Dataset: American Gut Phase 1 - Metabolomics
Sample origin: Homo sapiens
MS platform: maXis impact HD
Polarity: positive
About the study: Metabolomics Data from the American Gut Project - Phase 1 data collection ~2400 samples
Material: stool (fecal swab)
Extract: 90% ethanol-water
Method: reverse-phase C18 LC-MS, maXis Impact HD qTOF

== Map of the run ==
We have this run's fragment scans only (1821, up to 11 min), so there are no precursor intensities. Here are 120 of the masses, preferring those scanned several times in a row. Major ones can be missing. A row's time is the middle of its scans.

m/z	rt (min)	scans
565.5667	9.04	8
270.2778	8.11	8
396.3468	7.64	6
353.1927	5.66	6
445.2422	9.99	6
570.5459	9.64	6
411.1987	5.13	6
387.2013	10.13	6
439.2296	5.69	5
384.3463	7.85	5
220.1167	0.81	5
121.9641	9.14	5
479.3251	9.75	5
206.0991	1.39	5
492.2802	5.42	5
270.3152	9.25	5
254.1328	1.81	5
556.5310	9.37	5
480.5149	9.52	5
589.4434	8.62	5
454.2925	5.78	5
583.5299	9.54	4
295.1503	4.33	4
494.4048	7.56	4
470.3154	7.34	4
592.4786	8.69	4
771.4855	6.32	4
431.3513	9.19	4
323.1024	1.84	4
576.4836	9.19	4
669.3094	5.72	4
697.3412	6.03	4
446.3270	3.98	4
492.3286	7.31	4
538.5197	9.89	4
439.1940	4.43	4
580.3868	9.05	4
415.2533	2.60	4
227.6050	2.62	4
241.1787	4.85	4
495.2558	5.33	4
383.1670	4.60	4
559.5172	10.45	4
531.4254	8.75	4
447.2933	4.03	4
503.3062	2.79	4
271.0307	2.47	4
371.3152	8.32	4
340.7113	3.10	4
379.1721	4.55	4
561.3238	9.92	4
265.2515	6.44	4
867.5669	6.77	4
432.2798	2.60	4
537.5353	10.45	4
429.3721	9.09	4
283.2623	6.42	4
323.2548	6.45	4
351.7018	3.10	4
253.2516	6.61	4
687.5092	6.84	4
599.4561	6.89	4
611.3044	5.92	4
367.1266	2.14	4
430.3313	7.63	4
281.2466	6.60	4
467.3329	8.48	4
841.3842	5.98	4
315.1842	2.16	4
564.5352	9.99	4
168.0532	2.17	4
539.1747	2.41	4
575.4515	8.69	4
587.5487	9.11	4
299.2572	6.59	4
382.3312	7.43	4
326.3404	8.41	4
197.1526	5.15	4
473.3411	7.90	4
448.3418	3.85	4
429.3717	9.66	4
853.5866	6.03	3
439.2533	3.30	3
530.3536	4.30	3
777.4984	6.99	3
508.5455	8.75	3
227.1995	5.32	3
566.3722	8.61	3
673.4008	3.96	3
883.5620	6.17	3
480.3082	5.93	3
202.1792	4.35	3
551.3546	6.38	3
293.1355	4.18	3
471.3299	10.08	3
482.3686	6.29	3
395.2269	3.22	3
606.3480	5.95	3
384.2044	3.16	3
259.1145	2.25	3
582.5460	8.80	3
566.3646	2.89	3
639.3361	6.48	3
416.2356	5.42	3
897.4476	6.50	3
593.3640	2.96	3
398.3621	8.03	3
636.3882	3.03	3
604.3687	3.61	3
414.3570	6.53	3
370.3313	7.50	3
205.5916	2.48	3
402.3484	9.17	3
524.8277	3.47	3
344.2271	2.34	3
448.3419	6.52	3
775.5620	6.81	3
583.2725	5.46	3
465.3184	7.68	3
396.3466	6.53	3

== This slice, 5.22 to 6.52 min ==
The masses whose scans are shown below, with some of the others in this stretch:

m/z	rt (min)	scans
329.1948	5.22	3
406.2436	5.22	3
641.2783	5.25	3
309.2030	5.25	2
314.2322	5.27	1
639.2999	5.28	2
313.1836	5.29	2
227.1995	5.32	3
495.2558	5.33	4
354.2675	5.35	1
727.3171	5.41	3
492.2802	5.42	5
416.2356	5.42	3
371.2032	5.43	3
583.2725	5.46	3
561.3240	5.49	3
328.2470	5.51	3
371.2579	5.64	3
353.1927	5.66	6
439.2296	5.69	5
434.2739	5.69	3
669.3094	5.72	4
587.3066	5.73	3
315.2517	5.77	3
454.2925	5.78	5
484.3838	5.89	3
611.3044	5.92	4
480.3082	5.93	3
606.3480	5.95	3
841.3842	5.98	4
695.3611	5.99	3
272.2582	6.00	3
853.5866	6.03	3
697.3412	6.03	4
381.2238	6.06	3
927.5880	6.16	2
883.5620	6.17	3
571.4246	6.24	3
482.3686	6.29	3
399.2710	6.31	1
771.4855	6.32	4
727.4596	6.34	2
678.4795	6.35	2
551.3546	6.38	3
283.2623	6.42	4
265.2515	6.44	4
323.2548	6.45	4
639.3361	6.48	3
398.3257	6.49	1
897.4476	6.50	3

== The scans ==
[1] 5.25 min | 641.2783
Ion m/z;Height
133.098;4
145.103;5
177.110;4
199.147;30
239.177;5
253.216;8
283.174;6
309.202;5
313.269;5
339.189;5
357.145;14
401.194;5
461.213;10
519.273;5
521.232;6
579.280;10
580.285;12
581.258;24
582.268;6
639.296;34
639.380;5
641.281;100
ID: Best ion formula, uncertain: C29H46NaO14+. This scan alone may not settle the call. Confidence 0.70.
Assigned peaks:
253.216 C16H29O2+
283.174 C12H27O7+
309.202 C16H30NaO4+
401.194 C21H30NaO6+
461.213 C23H34NaO8+
521.232 C25H38NaO10+
579.280 C28H44NaO11+ (CH2O3 lost)
580.285 C28H45NaO11+•
582.268 C29H42O12+•
641.281 C29H46NaO14+ (precursor)

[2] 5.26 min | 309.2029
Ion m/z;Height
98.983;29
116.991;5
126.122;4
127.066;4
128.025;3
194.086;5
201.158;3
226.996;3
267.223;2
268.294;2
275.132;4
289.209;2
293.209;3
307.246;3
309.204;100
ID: Best ion formula, uncertain: C16H30NaO4+. This scan alone may not settle the call. Confidence 0.84.
Structure candidates for C16H30O4 [M+Na]+, most likely first:
6-acetyloxytetradecanoic acid, CCCCCCCCC(CCCCC(=O)O)OC(C)=O 0.08
octanoyl octaneperoxoate, CCCCCCCC(=O)OOC(=O)CCCCCCC 0.04
none of these 0.88

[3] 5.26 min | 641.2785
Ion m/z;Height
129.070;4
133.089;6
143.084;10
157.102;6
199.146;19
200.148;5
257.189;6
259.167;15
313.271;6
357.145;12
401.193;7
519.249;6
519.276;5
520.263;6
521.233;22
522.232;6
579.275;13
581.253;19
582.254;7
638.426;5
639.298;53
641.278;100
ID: Best ion formula, uncertain: C29H46NaO14+. This scan alone may not settle the call. Confidence 0.70.
Assigned peaks:
129.070 C10H9+
157.102 C12H13+
257.189 C18H25O+
259.167 C15H24NaO2+
313.271 C19H37O3+
401.193 C21H30NaO6+
521.233 C25H38NaO10+
522.232 C23H38O13+•
579.275 C28H44NaO11+ (CH2O3 lost)
581.253 C27H42NaO12+ (C2H4O2 lost)
641.278 C29H46NaO14+ (precursor)

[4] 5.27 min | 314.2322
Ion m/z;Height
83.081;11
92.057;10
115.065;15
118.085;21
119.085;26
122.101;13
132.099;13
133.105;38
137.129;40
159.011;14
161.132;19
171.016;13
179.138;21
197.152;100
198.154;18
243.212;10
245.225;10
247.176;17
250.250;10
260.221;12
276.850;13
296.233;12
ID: Best ion formula, uncertain: C17H32NO4+.

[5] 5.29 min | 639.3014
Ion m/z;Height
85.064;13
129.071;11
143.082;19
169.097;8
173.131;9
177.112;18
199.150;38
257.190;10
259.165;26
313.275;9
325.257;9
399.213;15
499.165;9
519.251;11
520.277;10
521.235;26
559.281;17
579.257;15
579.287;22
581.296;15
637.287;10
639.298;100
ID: Best ion formula, uncertain: C30H48NaO13+. This scan alone may not settle the call.

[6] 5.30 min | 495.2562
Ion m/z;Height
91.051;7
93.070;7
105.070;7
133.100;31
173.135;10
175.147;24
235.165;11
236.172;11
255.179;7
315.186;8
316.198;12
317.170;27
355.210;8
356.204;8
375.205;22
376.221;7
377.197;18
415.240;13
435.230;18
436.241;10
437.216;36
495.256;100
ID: Best ion formula, uncertain: C24H40NaO9+. This scan alone may not settle the call.

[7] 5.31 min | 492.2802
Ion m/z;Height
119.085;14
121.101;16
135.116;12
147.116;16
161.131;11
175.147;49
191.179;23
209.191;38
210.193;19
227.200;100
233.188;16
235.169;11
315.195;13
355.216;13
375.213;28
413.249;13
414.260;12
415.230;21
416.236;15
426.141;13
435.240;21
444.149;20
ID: C23H42NO10+; most likely C23H38O10 as [M+NH4]+. No structure assigned. This scan alone may not settle the call. Confidence 0.87.
Assigned peaks:
119.085 C9H11+
121.101 C9H13+
135.116 C10H15+
147.116 C11H15+
161.131 C12H17+
175.147 C13H19+
191.179 C14H23+
227.200 C14H27O2+
233.188 C16H25O+
235.169 C15H23O2+
315.195 C20H27O3+
414.260 C22H38O7+•
415.230 C21H35O8+ (C2H7NO2 lost)

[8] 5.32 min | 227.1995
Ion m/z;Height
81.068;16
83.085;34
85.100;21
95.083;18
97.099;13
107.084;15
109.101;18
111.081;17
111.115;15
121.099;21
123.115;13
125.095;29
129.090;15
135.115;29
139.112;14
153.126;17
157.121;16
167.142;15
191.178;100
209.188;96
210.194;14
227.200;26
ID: Ion formula C14H27O2+; adduct and structure open. This scan alone may not settle the call.

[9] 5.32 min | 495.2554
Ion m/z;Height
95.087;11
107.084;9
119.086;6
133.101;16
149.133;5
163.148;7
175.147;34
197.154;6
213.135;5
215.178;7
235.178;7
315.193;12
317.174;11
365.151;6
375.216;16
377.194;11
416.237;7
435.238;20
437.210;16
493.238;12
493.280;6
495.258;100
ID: Best ion formula, uncertain: C24H40NaO9+. This scan alone may not settle the call. Confidence 0.80.
Assigned peaks:
107.084 C8H11+
119.086 C9H11+
133.101 C10H13+
149.133 C11H17+
163.148 C12H19+
175.147 C13H19+
197.154 C12H21O2+
315.193 C18H28NaO3+
375.216 C22H31O5+
435.238 C24H35O7+
495.258 C24H40NaO9+ (precursor)

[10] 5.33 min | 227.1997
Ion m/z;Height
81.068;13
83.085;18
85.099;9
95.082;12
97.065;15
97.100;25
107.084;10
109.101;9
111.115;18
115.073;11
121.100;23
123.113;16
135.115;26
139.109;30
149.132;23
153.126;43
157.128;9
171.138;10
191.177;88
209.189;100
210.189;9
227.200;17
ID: Ion formula C14H27O2+; adduct and structure open. This scan alone may not settle the call.

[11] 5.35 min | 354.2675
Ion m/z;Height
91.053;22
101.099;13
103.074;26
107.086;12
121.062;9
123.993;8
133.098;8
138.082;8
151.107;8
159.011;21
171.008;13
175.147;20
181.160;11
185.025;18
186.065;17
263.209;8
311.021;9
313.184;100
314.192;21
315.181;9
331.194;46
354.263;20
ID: Fragments with one fitting formula: 151.107 C5H15N2O3+, 107.086 C8H11+.

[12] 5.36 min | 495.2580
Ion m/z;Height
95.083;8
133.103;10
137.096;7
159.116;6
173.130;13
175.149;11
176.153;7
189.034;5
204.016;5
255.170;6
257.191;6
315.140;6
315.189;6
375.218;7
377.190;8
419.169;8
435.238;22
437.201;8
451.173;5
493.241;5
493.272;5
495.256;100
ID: Precursor loses C2H4O2 to 435.238. Fragments with one fitting formula: 159.116 C12H15+, 137.096 C9H13O+.

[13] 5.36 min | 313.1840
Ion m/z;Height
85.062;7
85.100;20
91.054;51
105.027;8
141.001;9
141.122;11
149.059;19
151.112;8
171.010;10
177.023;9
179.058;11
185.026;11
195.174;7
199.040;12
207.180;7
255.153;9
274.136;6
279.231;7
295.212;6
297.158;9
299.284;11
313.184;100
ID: Best ion formula, uncertain: C17H29O3S+. This scan alone may not settle the call.

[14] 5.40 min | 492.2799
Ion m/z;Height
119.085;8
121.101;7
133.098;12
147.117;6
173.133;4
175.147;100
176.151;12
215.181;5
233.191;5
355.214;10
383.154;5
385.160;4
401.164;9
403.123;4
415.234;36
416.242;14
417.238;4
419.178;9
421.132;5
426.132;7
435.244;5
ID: C23H42NO10+; most likely C23H38O10 as [M+NH4]+. No structure assigned. Confidence 0.82. Likely class: Carboxylic acids and derivatives.
Structure candidates for C23H38O10 [M+NH4]+, most likely first:
(4,6,7,9-tetraacetyloxy-5-propyldecan-2-yl) acetate, CCCC(C(CC(C)OC(C)=O)OC(C)=O)C(OC(C)=O)C(CC(C)OC(C)=O)OC(C)=O 0.09
CCCC(CC(CC(CC(CC(C)OC(C)=O)OC(C)=O)OC(C)=O)OC(C)=O)OC(C)=O (in silico) 0.05
none of these 0.86
Assigned peaks:
119.085 C9H11+
121.101 C9H13+
147.117 C11H15+
175.147 C13H19+
233.191 C16H25O+
415.234 C21H35O8+ (C2H7NO2 lost)
416.242 C21H36O8+•

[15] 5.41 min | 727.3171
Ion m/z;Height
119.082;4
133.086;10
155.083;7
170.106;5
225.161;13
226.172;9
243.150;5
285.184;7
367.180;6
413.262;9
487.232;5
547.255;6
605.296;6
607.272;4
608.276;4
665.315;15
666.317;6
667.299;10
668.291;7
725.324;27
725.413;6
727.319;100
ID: Precursor loses C6H12O6 to 547.255. Fragments with one fitting formula: 133.086 C6H13O3+.

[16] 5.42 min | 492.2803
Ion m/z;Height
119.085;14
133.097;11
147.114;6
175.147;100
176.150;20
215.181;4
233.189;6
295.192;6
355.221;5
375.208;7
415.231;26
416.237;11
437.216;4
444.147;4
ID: C23H42NO10+; most likely C23H38O10 as [M+NH4]+. No structure assigned. This scan alone may not settle the call. Confidence 0.87.
Assigned peaks:
119.085 C9H11+
175.147 C13H19+
233.189 C16H25O+
415.231 C21H35O8+ (C2H7NO2 lost)

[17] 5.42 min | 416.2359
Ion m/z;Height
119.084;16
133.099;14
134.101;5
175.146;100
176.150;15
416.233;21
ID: Best ion formula, uncertain: C23H34N3O2S+. This scan alone may not settle the call. Much of the strong signal is not assigned to this ion.

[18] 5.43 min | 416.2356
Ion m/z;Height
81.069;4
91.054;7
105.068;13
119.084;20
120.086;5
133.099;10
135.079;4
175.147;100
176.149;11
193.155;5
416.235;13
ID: Best ion formula, uncertain: C23H34N3O2S+. This scan alone may not settle the call. Confidence 0.81.
Structure candidates for C23H33N3O2S [M+H]+, most likely first:
Cc1cc(C(C)(C)C)cc(C)c1CN1CCN(c2ccc(S(N)(=O)=O)cc2)CC1 0.10
none of these 0.90
Assigned peaks:
91.054 C7H7+
175.147 C13H19+
416.235 C23H34N3O2S+ (precursor)

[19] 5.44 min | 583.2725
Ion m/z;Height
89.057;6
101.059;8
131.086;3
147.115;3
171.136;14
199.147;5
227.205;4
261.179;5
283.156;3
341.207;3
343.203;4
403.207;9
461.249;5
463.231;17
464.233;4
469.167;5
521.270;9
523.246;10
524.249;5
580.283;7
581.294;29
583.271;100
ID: Best ion formula, uncertain: C27H44NaO12+. This scan alone may not settle the call.

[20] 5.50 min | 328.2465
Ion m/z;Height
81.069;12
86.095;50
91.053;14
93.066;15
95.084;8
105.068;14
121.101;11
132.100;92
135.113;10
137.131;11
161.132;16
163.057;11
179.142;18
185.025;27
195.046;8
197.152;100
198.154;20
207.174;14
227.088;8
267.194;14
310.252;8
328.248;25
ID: Fragments with one fitting formula: 121.101 C9H13+, 81.069 C6H9+.

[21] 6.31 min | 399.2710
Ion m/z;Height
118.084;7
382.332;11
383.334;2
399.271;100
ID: Ion formula C20H40NaO6+; adduct and structure open. Another ion of the same compound would help confirm this.

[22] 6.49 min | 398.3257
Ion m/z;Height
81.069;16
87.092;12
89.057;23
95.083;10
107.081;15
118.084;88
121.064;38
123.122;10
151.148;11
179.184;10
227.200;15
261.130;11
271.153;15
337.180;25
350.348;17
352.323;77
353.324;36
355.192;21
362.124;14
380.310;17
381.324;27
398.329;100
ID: Fragments with one fitting formula: 151.148 C11H19+, 107.081 C3H11N2O2+, 87.092 C4H11N2+.

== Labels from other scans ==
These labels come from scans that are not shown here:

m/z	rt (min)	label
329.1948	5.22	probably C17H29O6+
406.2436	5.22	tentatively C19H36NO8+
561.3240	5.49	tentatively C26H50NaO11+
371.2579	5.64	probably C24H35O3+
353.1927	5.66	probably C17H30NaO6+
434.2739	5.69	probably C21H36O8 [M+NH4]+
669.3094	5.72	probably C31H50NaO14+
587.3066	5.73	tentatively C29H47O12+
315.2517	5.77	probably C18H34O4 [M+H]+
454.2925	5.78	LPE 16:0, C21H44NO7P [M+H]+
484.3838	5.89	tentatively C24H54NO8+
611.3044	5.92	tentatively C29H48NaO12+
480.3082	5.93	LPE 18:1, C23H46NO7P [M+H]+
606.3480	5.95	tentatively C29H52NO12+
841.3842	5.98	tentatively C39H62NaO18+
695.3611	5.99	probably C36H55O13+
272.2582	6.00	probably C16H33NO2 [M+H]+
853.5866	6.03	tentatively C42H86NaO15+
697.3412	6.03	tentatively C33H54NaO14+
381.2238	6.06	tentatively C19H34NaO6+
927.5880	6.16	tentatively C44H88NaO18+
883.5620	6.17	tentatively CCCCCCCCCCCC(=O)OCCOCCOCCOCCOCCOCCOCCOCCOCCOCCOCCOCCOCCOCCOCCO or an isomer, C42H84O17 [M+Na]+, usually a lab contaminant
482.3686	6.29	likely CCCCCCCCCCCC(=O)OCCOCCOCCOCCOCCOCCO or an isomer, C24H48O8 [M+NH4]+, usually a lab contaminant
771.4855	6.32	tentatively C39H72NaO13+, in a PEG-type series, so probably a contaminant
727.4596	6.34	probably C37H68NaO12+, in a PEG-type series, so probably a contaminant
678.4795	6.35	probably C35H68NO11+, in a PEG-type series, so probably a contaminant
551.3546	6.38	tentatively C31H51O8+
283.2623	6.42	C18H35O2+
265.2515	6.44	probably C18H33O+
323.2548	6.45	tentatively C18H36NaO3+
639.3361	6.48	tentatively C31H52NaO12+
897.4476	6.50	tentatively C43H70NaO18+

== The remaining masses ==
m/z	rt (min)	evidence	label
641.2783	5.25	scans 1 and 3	tentatively C29H46NaO14+
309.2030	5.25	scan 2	tentatively C16H30NaO4+
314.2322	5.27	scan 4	tentatively C17H32NO4+
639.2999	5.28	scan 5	tentatively C30H48NaO13+
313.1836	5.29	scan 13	tentatively C17H29O3S+
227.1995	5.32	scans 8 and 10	probably C14H27O2+
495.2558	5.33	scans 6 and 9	tentatively C24H40NaO9+
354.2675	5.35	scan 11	unknown
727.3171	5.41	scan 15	unknown
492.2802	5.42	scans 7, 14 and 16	probably C23H38O10 [M+NH4]+
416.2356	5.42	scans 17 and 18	tentatively C23H34N3O2S+ (the spectrum may be mixed)
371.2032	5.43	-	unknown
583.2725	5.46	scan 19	tentatively C27H44NaO12+
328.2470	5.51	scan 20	unknown
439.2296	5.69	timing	probably [M+Na]+ of the molecule that gives 434.2739 (C21H36O8)
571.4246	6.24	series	likely an ethoxylated polymer, one of a series 44.026 Da apart in neutral mass
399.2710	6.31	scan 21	probably C20H40NaO6+
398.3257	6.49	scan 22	unknown

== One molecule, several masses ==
- At 5.69 min, 2 masses probably come from one molecule, C21H36O8: 434.2739 [M+NH4]+ and 439.2296 [M+Na]+.